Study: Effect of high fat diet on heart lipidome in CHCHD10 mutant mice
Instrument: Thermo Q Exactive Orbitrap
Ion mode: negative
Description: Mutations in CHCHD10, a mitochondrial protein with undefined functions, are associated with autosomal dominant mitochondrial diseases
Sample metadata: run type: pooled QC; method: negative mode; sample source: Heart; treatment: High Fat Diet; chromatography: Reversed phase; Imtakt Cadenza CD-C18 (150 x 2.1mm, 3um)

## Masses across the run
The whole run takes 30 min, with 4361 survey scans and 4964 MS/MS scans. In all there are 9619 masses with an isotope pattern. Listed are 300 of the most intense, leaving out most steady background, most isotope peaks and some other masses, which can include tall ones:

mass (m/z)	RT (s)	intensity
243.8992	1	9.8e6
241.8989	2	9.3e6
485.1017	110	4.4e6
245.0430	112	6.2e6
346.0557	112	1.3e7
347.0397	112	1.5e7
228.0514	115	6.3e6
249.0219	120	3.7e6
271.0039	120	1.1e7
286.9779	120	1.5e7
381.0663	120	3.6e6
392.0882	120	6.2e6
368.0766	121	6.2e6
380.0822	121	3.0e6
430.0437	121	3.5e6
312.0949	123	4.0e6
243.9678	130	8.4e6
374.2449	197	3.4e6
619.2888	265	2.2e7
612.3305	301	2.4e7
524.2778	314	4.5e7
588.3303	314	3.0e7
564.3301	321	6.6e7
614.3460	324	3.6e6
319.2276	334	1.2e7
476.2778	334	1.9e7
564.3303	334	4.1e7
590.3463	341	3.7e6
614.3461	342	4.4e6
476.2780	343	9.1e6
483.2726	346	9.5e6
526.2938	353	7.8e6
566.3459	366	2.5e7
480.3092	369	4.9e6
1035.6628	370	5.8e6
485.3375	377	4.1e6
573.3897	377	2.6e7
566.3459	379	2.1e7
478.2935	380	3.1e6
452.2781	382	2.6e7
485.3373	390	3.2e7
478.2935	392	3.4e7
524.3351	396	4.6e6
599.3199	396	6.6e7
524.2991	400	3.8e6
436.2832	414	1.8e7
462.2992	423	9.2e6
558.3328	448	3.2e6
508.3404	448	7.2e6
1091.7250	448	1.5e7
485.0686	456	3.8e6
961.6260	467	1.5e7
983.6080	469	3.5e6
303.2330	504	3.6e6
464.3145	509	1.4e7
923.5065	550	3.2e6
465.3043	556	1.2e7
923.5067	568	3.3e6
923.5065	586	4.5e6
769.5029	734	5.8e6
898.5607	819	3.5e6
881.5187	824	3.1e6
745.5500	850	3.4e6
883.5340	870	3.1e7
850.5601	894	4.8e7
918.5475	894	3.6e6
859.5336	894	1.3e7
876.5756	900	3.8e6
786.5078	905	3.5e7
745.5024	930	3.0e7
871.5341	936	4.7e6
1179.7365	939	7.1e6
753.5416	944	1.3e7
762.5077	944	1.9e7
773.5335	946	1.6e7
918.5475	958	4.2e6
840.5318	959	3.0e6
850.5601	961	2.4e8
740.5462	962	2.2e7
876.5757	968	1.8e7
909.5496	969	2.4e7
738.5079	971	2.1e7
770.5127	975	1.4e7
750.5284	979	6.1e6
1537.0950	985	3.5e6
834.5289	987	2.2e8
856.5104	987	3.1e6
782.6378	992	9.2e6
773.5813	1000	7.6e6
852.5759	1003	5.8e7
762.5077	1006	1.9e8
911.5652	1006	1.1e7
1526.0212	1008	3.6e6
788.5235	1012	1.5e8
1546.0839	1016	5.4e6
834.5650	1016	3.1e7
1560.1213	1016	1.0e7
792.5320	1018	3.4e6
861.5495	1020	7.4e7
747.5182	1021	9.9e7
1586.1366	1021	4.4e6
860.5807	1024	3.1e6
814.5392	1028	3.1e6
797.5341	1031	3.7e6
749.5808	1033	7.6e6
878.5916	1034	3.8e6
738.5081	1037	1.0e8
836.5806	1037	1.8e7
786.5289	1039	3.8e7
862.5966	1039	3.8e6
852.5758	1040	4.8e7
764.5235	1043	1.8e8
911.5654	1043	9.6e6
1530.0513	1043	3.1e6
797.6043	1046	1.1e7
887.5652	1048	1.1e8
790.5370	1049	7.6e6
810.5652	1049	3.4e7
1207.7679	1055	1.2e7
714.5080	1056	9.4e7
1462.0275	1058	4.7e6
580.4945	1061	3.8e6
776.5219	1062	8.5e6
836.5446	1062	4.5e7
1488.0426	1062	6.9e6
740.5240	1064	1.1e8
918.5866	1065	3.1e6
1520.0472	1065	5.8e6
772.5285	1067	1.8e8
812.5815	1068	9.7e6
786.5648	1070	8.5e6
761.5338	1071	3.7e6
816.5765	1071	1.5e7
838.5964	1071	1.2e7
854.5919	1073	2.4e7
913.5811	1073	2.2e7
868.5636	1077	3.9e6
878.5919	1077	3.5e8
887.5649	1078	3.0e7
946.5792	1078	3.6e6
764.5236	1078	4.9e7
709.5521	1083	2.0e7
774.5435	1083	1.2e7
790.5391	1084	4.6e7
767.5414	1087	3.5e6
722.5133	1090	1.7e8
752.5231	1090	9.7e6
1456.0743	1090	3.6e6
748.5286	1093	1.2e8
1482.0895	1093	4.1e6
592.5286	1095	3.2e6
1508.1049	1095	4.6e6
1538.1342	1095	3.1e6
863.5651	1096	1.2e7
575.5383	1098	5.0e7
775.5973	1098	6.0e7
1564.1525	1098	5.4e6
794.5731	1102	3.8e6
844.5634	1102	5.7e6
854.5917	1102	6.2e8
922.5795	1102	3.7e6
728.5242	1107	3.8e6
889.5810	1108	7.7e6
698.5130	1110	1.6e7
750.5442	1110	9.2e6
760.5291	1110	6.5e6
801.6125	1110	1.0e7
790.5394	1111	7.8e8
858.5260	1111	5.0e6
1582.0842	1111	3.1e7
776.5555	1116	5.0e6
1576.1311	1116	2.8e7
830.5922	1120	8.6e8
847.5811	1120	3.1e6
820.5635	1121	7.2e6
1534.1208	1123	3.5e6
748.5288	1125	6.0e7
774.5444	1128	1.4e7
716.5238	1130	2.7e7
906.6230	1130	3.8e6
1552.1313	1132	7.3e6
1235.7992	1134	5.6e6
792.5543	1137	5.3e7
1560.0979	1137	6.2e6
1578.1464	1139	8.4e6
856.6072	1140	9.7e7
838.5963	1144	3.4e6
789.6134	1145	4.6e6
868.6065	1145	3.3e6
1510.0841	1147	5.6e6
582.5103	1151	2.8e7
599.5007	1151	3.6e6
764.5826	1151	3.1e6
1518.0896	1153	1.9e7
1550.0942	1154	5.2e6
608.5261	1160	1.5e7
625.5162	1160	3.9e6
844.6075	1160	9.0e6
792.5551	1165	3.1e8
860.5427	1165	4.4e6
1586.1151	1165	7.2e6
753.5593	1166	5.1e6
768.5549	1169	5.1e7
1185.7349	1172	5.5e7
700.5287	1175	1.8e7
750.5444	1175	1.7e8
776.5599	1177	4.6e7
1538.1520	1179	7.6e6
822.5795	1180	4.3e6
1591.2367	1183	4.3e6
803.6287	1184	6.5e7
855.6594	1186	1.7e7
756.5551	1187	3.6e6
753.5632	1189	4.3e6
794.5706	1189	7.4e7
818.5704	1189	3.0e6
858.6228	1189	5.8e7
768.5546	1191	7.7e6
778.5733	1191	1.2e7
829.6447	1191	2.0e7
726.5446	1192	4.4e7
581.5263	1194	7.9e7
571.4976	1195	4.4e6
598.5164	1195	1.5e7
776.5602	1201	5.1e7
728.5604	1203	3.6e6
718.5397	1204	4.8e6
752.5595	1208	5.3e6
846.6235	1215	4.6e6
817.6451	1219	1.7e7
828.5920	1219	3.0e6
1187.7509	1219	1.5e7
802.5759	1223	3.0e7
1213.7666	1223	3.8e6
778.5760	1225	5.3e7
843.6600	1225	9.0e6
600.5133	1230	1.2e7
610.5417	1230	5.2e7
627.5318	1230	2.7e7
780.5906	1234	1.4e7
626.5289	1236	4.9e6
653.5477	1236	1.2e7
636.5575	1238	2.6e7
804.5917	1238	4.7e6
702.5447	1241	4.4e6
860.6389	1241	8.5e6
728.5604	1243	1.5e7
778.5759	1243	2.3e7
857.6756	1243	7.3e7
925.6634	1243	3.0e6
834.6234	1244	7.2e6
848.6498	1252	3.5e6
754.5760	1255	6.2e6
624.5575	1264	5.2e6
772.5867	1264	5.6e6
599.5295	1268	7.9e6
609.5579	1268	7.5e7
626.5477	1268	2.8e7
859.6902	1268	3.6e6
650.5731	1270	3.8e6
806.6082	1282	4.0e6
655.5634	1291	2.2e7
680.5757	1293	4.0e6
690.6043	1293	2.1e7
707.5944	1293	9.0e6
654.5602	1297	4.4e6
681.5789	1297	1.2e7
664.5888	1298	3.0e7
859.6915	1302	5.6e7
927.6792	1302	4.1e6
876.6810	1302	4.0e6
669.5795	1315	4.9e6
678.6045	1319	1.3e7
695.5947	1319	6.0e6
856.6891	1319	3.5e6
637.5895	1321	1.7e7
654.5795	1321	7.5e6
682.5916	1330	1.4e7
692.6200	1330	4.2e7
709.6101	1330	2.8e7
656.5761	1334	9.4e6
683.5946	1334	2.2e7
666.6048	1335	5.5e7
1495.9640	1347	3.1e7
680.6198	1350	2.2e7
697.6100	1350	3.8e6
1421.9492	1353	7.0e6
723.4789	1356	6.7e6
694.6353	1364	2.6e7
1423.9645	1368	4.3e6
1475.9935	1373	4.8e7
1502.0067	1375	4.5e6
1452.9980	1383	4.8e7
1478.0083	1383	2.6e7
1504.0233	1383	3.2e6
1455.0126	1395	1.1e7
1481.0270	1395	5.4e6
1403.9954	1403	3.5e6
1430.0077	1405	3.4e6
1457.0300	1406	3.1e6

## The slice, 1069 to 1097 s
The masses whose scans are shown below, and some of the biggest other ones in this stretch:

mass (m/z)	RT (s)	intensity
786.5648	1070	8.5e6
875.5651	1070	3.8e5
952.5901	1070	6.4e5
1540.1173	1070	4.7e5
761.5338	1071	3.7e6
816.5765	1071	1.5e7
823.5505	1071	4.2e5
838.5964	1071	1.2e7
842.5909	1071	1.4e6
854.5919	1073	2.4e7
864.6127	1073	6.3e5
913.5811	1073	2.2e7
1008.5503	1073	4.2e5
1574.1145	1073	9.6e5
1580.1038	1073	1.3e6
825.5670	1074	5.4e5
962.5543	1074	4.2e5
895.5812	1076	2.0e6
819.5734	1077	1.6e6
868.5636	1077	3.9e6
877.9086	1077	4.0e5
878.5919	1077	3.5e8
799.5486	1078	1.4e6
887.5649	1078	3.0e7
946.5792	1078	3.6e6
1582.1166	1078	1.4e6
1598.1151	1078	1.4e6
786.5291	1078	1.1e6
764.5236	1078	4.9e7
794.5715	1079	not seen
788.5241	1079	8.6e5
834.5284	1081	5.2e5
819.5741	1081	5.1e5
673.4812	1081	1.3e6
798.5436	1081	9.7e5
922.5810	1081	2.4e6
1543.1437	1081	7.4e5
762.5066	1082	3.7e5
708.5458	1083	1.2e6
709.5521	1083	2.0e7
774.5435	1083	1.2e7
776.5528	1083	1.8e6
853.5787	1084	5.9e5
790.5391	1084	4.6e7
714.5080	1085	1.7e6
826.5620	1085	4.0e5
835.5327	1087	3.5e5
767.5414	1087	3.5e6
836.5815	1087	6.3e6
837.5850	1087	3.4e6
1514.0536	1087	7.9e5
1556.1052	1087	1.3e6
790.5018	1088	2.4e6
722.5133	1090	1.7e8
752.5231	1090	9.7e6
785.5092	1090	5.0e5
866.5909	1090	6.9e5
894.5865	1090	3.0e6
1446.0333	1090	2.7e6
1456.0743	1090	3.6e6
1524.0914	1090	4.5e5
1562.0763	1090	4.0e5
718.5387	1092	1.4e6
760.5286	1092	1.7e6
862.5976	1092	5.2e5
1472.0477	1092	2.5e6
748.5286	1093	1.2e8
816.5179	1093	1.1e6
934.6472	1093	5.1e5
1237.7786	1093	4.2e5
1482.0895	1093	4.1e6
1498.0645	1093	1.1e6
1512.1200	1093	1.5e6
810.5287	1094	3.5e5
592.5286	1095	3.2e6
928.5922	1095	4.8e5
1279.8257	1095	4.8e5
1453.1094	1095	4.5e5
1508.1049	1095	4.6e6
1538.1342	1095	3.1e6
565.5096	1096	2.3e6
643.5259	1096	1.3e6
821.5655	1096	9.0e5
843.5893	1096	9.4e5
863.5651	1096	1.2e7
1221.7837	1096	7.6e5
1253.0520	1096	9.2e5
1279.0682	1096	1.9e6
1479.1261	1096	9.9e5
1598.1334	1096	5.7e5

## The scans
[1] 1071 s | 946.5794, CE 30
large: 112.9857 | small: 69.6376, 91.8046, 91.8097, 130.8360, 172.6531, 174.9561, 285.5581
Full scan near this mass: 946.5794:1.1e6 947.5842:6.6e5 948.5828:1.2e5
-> Ion formula C50H86NNaO12P-; adduct and structure open. This ion alone may not settle the call. Confidence 0.97.
Fragment ions:
112.9857 C2H2NaO4-

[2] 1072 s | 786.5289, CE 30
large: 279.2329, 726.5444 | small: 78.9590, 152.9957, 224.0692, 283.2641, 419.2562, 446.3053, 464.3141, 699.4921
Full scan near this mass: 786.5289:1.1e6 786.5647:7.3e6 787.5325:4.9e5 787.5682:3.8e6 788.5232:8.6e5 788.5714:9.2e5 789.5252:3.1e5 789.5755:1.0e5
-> Ion formula C42H77NO10P-; adduct and structure open. Confidence 0.97. Class: Glycerophospholipids.
Fragment ions:
464.3141 C23H47NO6P-
283.2641 C18H35O2-
279.2329 C18H31O2-
152.9957 C3H6O5P-
78.9590 O3P-

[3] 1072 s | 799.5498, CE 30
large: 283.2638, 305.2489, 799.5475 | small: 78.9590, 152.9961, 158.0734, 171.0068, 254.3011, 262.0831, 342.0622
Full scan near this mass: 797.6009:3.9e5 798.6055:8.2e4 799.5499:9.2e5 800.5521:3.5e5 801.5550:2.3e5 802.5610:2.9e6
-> Level 3: PG 18:0_20:3 | C44H81O10P | [M-H]-.
Fragment ions:
799.5475 precursor
305.2489 C20H33O2-
283.2638 C18H35O2-
152.9961 C3H6O5P-

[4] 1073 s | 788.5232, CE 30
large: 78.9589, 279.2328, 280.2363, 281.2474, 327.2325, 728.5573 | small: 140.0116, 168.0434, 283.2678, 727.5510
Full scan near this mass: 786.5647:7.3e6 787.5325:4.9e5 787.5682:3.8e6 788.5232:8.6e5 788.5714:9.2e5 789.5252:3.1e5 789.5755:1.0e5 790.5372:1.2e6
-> Likely formula C45H76NO8P ([M-H]-, ion C45H75NO8P-). The spectrum may be mixed.

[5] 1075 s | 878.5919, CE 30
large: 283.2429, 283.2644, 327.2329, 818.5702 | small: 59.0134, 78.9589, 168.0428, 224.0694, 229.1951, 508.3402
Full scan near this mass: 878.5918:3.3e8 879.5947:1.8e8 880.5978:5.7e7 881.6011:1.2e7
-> PC 18:0_22:6, C48H84NO8P, [M+HCOO]-; phosphatidylcholine by its class-specific fragments.
Fragment ions:
818.5702 C47H81NO8P- (loss of C2H4O2)
508.3402 C25H51NO7P-
327.2329 C22H31O2-
283.2644 C18H35O2-
283.2429 C21H31-
224.0694 C7H15NO5P-
168.0428 C4H11NO4P-
78.9589 O3P-
59.0134 C2H3O2-

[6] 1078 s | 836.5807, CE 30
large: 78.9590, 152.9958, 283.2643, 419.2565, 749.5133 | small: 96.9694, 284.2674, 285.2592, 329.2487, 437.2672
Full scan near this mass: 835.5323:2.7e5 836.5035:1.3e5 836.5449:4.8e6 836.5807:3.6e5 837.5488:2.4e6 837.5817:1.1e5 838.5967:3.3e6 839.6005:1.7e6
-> Tentative composition C47H83NO9P-. This scan alone may not settle the call. Confidence 0.72. The spectrum may be mixed.
Fragment ions:
749.5133 C43H74O8P- (loss of C4H9NO)
437.2672 C21H42O7P-
419.2565 C21H40O6P-
329.2487 C22H33O2-
283.2643 C18H35O2-
152.9958 C3H6O5P-
78.9590 O3P-

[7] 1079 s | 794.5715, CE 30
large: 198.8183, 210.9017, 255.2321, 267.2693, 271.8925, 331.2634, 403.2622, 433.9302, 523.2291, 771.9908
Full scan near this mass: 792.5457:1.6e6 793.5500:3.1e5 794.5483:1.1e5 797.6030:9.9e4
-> Tentative composition C45H81NO8P-.

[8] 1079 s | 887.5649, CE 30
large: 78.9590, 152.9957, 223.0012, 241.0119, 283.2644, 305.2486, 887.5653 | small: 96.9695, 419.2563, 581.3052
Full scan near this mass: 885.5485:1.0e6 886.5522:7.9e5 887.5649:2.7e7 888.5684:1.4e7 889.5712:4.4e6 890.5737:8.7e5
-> Fragments are those of a phosphatidylinositol. Mass fits PI 18:0_20:3, C47H85O13P, as [M-H]-. Chain lengths come from the fragments; sn-positions and double-bond positions are open.
Fragment ions:
887.5653 precursor
419.2563 C21H40O6P-
305.2486 C20H33O2-
283.2644 C18H35O2-
241.0119 C6H10O8P-
223.0012 C6H8O7P-
152.9957 C3H6O5P-
96.9695 H2O4P-
78.9590 O3P-

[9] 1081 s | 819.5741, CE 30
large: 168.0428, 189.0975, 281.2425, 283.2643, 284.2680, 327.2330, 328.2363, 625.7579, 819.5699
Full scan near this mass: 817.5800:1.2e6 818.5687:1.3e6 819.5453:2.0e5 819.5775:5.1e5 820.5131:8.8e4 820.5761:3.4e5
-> Tentatively the lipid PE 42:6 (C47H82NO8P, [M-H]-). What was isolated is the M+1 isotope of that ion. Confidence 0.62.

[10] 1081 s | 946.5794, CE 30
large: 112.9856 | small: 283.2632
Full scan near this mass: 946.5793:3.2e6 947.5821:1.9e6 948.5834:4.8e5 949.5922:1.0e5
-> Appears at about the same time as scan 5, and together they fit one molecule, C48H84NO8P, as [M+HCOO]- there and [M+HCOO+HCOONa]- here. The ion is then C50H86NNaO12P-.
Fragment ions:
112.9856 C2H2NaO4-

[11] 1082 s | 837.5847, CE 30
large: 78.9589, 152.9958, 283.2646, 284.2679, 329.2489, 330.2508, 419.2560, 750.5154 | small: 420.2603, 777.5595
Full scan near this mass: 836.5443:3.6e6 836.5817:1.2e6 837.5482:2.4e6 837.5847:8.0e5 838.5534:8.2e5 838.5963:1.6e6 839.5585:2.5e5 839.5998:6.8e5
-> Tentatively the lipid PE O-40:6 (C45H80NO7P, [M+CH3COO]-). What was isolated is the M+1 isotope of that ion. Confidence 0.66. The spectrum may be mixed.

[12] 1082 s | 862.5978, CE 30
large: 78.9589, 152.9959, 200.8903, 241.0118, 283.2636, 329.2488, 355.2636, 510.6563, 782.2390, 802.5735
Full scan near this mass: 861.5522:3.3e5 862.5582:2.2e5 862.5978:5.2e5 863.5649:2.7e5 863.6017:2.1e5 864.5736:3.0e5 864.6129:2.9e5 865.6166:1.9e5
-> Likely formula C48H84NO7P ([M+HCOO]-, ion C49H85NO9P-). This scan alone may not settle the call. Confidence 0.87.
Fragment ions:
802.5735 C47H81NO7P- (loss of C2H4O2)
355.2636 C24H35O2-
329.2488 C22H33O2-
283.2636 C18H35O2-
241.0118 C6H10O8P-
152.9959 C3H6O5P-
78.9589 O3P-

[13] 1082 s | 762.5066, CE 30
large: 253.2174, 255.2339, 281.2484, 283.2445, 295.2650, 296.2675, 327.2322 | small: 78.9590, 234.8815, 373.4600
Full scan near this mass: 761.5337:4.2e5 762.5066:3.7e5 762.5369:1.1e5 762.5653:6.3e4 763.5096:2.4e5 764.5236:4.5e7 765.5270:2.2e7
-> Probably PE 36:3, C41H76NO8P, as [M+Na-2H]-. This ion alone may not settle the call. Confidence 0.78.
Fragment ions:
327.2322 C22H31O2-
295.2650 C19H35O2-
281.2484 C18H33O2-
255.2339 C16H31O2-
253.2174 C16H29O2-
78.9590 O3P-

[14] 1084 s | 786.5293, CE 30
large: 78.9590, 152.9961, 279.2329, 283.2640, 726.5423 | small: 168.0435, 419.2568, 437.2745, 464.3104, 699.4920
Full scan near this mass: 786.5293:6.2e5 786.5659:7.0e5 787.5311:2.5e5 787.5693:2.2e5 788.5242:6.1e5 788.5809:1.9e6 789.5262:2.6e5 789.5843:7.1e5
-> Ion formula C42H77NO10P-; adduct and structure open. Confidence 1.00.
Fragment ions:
419.2568 C21H40O6P-
283.2640 C18H35O2-
279.2329 C18H31O2-
152.9961 C3H6O5P-
78.9590 O3P-

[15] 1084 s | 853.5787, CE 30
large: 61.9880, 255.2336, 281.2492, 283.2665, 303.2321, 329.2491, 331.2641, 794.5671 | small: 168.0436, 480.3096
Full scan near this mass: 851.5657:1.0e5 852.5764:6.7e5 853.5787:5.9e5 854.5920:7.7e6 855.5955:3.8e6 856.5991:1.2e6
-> Ion formula C47H83NO10P-; adduct and structure open. What was isolated is the M+1 isotope of that ion. Confidence 0.98.

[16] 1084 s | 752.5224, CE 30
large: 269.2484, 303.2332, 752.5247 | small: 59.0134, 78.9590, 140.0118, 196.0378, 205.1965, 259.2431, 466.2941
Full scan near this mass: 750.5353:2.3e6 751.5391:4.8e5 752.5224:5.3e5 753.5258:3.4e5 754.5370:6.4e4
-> The fragments point to phosphatidylethanolamine: PE 17:0_20:4, C42H76NO8P, [M-H]-.
Fragment ions:
752.5247 precursor
466.2941 C22H45NO7P-
303.2332 C20H31O2-
269.2484 C17H33O2-
259.2431 C19H31-
196.0378 C5H11NO5P-
140.0118 C2H7NO4P-

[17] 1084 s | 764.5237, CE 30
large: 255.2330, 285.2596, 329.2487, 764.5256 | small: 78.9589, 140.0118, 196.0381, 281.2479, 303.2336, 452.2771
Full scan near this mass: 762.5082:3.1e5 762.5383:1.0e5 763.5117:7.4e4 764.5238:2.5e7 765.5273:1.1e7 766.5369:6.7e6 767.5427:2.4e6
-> PE 16:0_22:5, C43H76NO8P, [M-H]-; phosphatidylethanolamine by its class-specific fragments. Chain lengths come from the fragments; sn-positions and double-bond positions are open.
Fragment ions:
764.5256 precursor
452.2771 C21H43NO7P-
329.2487 C22H33O2-
303.2336 C20H31O2-
285.2596 C21H33-
281.2479 C18H33O2-
255.2330 C16H31O2-
196.0381 C5H11NO5P-
140.0118 C2H7NO4P-
78.9589 O3P-

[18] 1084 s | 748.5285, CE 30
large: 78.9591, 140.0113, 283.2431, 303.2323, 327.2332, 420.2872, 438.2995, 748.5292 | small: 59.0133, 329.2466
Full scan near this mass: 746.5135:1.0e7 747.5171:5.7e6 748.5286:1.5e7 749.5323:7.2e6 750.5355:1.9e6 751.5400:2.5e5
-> Level 3: C43H76NO7P | [M-H]- | PE O-38:6 or isomer.
Fragment ions:
748.5292 precursor
438.2995 C21H45NO6P-
420.2872 C21H43NO5P-
327.2332 C22H31O2-
283.2431 C21H31-

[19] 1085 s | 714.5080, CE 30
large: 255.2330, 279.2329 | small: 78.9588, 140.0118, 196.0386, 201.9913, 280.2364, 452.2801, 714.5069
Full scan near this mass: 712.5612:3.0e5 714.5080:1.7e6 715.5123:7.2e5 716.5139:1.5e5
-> [M-H]- of PE 16:0_18:2, C39H74NO8P (rule-based lipid annotation).
Fragment ions:
714.5069 precursor
279.2329 C18H31O2-
255.2330 C16H31O2-

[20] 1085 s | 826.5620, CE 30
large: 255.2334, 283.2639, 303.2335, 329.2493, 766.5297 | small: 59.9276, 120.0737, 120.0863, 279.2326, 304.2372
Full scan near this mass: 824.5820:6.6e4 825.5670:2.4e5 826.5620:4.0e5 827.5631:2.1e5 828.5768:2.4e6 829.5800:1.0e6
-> Likely formula C44H80NO8P ([M+HCOO]-, ion C45H81NO10P-). Confidence 0.73.
Fragment ions:
329.2493 C22H33O2-
303.2335 C20H31O2-
283.2639 C18H35O2-
279.2326 C18H31O2-
255.2334 C16H31O2-

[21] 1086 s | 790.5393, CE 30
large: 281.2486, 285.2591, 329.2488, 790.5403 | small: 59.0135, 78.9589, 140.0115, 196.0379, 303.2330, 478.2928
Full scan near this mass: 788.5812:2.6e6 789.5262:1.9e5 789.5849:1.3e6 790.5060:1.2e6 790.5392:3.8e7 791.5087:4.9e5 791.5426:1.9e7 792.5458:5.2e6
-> PE 18:1_22:5, C45H78NO8P, [M-H]-; phosphatidylethanolamine by its class-specific fragments.
Fragment ions:
790.5403 precursor
478.2928 C23H45NO7P-
329.2488 C22H33O2-
303.2330 C20H31O2-
285.2591 C21H33-
281.2486 C18H33O2-
196.0379 C5H11NO5P-
140.0115 C2H7NO4P-
78.9589 O3P-
59.0135 C2H3O2-

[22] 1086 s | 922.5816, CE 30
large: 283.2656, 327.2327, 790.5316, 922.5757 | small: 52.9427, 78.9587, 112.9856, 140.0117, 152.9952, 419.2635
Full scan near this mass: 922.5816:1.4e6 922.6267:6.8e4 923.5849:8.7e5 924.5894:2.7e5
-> Tentative composition C50H85NO12P-.

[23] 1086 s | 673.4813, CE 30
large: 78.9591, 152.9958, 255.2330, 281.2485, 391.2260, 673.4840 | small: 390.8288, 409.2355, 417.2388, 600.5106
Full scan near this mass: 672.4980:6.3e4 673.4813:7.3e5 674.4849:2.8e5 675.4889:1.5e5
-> Fragments are those of a phosphatidic acid. Mass fits PA 16:0_18:1, C37H71O8P, as [M-H]-. Double-bond positions are not determined.
Fragment ions:
673.4840 precursor
391.2260 C19H36O6P-
281.2485 C18H33O2-
255.2330 C16H31O2-
152.9958 C3H6O5P-
78.9591 O3P-

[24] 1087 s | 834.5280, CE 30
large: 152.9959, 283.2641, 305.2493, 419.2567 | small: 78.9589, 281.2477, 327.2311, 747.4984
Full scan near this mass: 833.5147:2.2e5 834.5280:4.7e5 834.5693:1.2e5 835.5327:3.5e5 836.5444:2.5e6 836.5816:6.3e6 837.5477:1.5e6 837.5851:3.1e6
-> Level 3: PS 40:6 | C46H78NO10P | [M-H]-.
Fragment ions:
747.4984 C43H72O8P- (loss of C3H5NO2)
419.2567 C21H40O6P-
327.2311 C15H36O5P-
305.2493 C20H33O2-
283.2641 C18H35O2-
281.2477 C18H33O2-
152.9959 C3H6O5P-
78.9589 O3P-

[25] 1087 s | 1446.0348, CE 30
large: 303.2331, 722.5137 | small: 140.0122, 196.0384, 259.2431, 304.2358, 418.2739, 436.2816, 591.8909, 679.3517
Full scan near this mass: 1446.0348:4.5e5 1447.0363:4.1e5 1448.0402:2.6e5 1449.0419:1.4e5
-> Ion formula C82H147N2O14P2-; adduct and structure open. Confidence 0.98. Class: Glycerophospholipids. This ion alone may not settle the call.
Fragment ions:
436.2816 C25H40O6-•
303.2331 C20H31O2-
259.2431 C19H31-
196.0384 C5H11NO5P-
140.0122 C2H7NO4P-

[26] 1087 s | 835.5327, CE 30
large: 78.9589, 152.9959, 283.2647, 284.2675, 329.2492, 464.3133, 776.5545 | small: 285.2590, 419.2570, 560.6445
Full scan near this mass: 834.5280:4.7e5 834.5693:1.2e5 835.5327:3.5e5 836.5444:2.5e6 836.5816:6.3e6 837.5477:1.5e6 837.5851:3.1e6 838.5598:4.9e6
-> Ion formula C46H77NO10P-; adduct and structure open. Confidence 0.98. Class: Glycerophospholipids. What was isolated is the M+1 isotope of that ion.

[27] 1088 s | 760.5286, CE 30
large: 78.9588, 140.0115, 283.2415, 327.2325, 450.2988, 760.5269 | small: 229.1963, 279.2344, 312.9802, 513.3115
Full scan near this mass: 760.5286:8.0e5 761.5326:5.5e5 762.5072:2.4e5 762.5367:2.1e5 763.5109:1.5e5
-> Likely formula C44H76NO7P ([M-H]-, ion C44H75NO7P-). Confidence 0.96. Class: Glycerophospholipids.
Fragment ions:
760.5269 precursor
450.2988 C22H45NO6P-
327.2325 C22H31O2-
229.1963 C17H25-
140.0115 C2H7NO4P-
78.9588 O3P-

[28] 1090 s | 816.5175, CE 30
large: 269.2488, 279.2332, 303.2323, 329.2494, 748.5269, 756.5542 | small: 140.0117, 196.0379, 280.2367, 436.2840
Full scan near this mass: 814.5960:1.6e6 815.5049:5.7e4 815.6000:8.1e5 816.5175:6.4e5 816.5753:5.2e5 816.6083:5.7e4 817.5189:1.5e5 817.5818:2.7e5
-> Appears at about the same time as scan 18, and the two masses fit one molecule, C43H76NO7P, as [M-H]- there and [M-H+HCOONa]- here. Probably PE O-38:6, C43H76NO7P, as [M-H+HCOONa]-. This ion alone may not settle the call. Confidence 0.87.
Fragment ions:
329.2494 C22H33O2-
303.2323 C20H31O2-
279.2332 C18H31O2-
269.2488 C17H33O2-

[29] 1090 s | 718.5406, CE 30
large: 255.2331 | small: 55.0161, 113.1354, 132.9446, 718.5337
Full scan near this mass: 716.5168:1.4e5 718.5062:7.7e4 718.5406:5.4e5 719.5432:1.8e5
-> Likely formula C39H78NO8P ([M-H]-, ion C39H77NO8P-). Confidence 0.74.
Candidates for C39H78NO8P [M-H]-, with the chance of each:
PE-NMe2(16:0/16:0), CCCCCCCCCCCCCCCC(=O)OCC(COP(=O)(O)OCCN(C)C)OC(=O)CCCCCCCCCCCCCCC: 0.23
none of these: 0.77
Fragment ions:
718.5337 precursor
255.2331 C16H31O2-

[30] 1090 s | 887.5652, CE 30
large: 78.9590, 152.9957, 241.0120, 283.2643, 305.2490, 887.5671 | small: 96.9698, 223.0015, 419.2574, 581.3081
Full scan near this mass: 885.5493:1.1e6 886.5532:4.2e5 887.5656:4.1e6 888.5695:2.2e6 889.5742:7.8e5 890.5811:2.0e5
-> [M-H]- of PI 18:0_20:3, C47H85O13P (rule-based lipid annotation).
Fragment ions:
887.5671 precursor
581.3081 C27H50O11P-
419.2574 C21H40O6P-
305.2490 C20H33O2-
283.2643 C18H35O2-
241.0120 C6H10O8P-
223.0015 C6H8O7P-
152.9957 C3H6O5P-
96.9698 H2O4P-
78.9590 O3P-

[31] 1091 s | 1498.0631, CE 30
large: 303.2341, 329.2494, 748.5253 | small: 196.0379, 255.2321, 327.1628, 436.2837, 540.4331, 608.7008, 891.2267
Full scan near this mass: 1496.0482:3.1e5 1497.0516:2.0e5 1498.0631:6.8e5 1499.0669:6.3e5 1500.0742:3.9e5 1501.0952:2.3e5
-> Comes out with scan 28, and the two masses fit one molecule, C43H76NO7P, as [M-H+HCOONa]- there and [2M-H]- here. Lipid PE O-38:6 (C43H76NO7P, [2M-H]-); chains and positions are not fixed. This ion alone may not settle the call. Confidence 0.91.
Fragment ions:
436.2837 C21H43NO6P-
255.2321 C16H31O2-
196.0379 C5H11NO5P-

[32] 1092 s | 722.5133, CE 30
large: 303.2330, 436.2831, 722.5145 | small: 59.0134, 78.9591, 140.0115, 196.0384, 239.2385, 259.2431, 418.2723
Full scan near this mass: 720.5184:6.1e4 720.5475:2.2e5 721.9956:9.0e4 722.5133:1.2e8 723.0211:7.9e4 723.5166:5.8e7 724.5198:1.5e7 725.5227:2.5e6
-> Ion formula C41H73NO7P-; adduct and structure open. Confidence 1.00.
Fragment ions:
722.5145 precursor
436.2831 C21H43NO6P-
418.2723 C21H41NO5P-
303.2330 C20H31O2-
259.2431 C19H31-
239.2385 C16H31O-
196.0384 C5H11NO5P-
140.0115 C2H7NO4P-
78.9591 O3P-
59.0134 C2H3O2-

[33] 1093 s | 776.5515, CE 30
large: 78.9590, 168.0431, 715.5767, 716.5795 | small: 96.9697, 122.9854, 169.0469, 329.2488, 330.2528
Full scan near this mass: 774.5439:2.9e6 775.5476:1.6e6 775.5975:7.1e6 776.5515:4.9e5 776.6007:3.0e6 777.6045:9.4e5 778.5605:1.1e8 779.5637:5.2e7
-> Tentative composition C45H77NO7P-. What was isolated is the M+2 isotope of that ion. Confidence 0.65. The spectrum may be mixed.

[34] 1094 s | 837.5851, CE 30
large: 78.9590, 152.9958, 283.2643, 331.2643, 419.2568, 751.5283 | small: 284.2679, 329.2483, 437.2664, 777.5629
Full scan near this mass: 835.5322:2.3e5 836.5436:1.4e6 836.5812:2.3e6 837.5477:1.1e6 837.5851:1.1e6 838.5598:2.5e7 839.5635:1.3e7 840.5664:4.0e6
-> Tentatively the lipid PE O-40:6 (C45H80NO7P, [M+CH3COO]-). What was isolated is the M+1 isotope of that ion. Confidence 0.68.

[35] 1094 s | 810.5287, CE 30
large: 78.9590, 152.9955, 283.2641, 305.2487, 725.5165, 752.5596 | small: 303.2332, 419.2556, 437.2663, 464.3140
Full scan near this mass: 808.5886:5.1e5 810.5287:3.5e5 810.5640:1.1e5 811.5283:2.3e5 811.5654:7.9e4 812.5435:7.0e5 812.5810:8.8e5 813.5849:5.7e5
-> Ion formula C44H77NO10P-; adduct and structure open. Confidence 1.00.
Fragment ions:
437.2663 C21H42O7P-
419.2556 C21H40O6P-
305.2487 C20H33O2-
303.2332 C20H31O2-
283.2641 C18H35O2-
152.9955 C3H6O5P-
78.9590 O3P-

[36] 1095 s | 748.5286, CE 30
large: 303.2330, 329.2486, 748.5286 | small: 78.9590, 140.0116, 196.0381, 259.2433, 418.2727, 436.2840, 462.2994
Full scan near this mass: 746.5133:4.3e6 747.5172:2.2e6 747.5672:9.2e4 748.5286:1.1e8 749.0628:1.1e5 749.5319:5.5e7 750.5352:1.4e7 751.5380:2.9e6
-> Comes out with scan 28, and the two masses fit one molecule, C43H76NO7P, as [M-H+HCOONa]- there and [M-H]- here. The ion is then C43H75NO7P-.
Fragment ions:
748.5286 precursor
462.2994 C23H45NO6P-
436.2840 C21H43NO6P-
418.2727 C21H41NO5P-
329.2486 C22H33O2-
303.2330 C20H31O2-
259.2433 C19H31-
196.0381 C5H11NO5P-
140.0116 C2H7NO4P-
78.9590 O3P-

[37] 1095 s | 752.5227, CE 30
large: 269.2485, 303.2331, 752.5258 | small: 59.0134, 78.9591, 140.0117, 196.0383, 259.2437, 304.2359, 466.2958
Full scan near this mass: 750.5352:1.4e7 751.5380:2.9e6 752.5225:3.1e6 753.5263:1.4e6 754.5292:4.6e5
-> PE 17:0_20:4, C42H76NO8P, [M-H]-; phosphatidylethanolamine by its class-specific fragments.
Fragment ions:
752.5258 precursor
303.2331 C20H31O2-
269.2485 C17H33O2-
259.2437 C19H31-
196.0383 C5H11NO5P-
140.0117 C2H7NO4P-
78.9591 O3P-

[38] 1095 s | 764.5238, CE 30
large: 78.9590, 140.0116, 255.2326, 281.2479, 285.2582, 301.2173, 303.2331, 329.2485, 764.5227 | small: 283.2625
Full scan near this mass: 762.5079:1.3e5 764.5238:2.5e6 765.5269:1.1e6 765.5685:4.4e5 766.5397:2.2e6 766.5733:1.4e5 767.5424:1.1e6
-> Level 3: PE 38:5 | C43H76NO8P | [M-H]-.
Fragment ions:
764.5227 precursor
329.2485 C22H33O2-
303.2331 C20H31O2-
301.2173 C20H29O2-
285.2582 C21H33-
281.2479 C18H33O2-
255.2326 C16H31O2-
140.0116 C2H7NO4P-
78.9590 O3P-

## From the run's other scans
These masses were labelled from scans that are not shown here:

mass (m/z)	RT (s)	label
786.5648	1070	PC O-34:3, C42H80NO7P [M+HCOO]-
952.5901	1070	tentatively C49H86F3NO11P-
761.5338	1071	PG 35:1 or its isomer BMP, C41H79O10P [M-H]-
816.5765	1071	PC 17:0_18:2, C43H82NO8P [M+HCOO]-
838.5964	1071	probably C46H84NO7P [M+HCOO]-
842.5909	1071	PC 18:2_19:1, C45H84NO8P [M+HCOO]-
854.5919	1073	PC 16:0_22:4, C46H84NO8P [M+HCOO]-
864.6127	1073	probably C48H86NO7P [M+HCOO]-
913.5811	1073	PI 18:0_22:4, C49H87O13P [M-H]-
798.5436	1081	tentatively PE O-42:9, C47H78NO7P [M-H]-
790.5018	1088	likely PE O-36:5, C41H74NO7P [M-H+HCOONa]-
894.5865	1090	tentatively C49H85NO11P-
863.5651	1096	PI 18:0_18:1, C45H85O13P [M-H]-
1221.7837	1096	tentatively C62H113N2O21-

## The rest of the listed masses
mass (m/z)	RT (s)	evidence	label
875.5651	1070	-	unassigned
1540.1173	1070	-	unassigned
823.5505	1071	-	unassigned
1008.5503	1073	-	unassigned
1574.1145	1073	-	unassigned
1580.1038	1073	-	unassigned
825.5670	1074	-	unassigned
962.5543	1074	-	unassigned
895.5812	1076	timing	probably [M+NO3]- of the molecule that gives 878.5919 (PC 18:0_22:6)
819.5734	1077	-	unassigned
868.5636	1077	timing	probably [M+Cl]- of the molecule that gives 878.5919 (PC 18:0_22:6)
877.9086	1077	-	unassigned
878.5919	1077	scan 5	PC 18:0_22:6, C48H84NO8P [M+HCOO]-
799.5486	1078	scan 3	PG 18:0_20:3 or its isomer BMP, C44H81O10P [M-H]-
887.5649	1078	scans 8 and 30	PI 18:0_20:3, C47H85O13P [M-H]-
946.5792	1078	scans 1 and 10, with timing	probably [M+HCOO+HCOONa]- of the molecule that gives 878.5919 (PC 18:0_22:6)
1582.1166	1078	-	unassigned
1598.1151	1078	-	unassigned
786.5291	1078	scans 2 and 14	C42H77NO10P-
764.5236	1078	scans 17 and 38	PE 16:0_22:5, C43H76NO8P [M-H]-
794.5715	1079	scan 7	tentatively C45H81NO8P- (not in the survey scan, so doubtful)
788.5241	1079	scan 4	probably C45H76NO8P [M-H]- (the spectrum may be mixed)
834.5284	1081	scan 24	PS 40:6, C46H78NO10P [M-H]-
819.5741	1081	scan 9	perhaps an isotope peak of C47H81NO8P-
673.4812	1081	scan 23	PA 16:0_18:1, C37H71O8P [M-H]-
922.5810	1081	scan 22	tentatively C50H85NO12P-
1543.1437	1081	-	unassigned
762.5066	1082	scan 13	likely PE 36:3, C41H76NO8P [M+Na-2H]-
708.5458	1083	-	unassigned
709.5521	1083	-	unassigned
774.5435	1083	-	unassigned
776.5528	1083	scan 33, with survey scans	probably an isotope peak of 774.5435
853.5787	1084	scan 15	perhaps an isotope peak of C47H83NO10P-
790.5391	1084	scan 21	PE 18:1_22:5, C45H78NO8P [M-H]-
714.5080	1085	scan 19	PE 16:0_18:2, C39H74NO8P [M-H]-
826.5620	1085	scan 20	probably C44H80NO8P [M+HCOO]-
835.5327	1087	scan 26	perhaps an isotope peak of C46H77NO10P-
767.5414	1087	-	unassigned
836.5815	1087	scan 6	tentatively C47H83NO9P- (the spectrum may be mixed)
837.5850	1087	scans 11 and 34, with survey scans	probably an isotope peak of 836.5815
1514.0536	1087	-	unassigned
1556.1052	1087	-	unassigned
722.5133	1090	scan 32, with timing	probably [M-H]- of the molecule that gives 790.5018 (likely PE O-36:5)
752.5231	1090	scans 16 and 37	PE 17:0_20:4, C42H76NO8P [M-H]-
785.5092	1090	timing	probably [M+NO3]- of the molecule that gives 790.5018 (likely PE O-36:5)
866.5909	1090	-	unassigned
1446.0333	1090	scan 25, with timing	probably [2M-H]- of the molecule that gives 790.5018 (likely PE O-36:5)
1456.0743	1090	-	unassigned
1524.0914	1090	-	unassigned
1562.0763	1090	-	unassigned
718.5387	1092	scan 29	probably C39H78NO8P [M-H]-
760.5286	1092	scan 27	probably C44H76NO7P [M-H]-
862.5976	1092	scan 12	probably C48H84NO7P [M+HCOO]-
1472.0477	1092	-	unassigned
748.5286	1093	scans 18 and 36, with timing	probably [M-H]- of the molecule that gives 816.5179 (likely PE O-38:6)
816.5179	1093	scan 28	likely PE O-38:6, C43H76NO7P [M-H+HCOONa]-
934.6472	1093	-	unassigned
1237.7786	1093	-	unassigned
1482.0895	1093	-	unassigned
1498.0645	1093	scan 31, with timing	probably [2M-H]- of the molecule that gives 816.5179 (likely PE O-38:6)
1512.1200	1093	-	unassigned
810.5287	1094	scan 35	C44H77NO10P-
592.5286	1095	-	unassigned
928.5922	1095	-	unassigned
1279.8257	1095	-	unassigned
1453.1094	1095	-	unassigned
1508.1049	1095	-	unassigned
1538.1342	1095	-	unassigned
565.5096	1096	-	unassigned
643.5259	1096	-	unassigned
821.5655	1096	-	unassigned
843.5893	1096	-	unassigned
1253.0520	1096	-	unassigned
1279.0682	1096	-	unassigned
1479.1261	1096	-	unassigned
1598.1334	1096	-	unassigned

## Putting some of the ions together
- At 1077 s, 4 masses probably come from one molecule, PC 18:0_22:6 (C48H84NO8P): 878.5919 [M+HCOO]-, 868.5636 [M+Cl]-, 895.5812 [M+NO3]- and 946.5792 [M+HCOO+HCOONa]-.
- At 1088 s, 4 masses probably come from one molecule, likely PE O-36:5 (C41H74NO7P): 790.5018 [M-H+HCOONa]-, 722.5133 [M-H]-, 785.5092 [M+NO3]- and 1446.0333 [2M-H]-.
- At 1093 s, 3 masses probably come from one molecule, likely PE O-38:6 (C43H76NO7P): 816.5179 [M-H+HCOONa]-, 748.5286 [M-H]- and 1498.0645 [2M-H]-.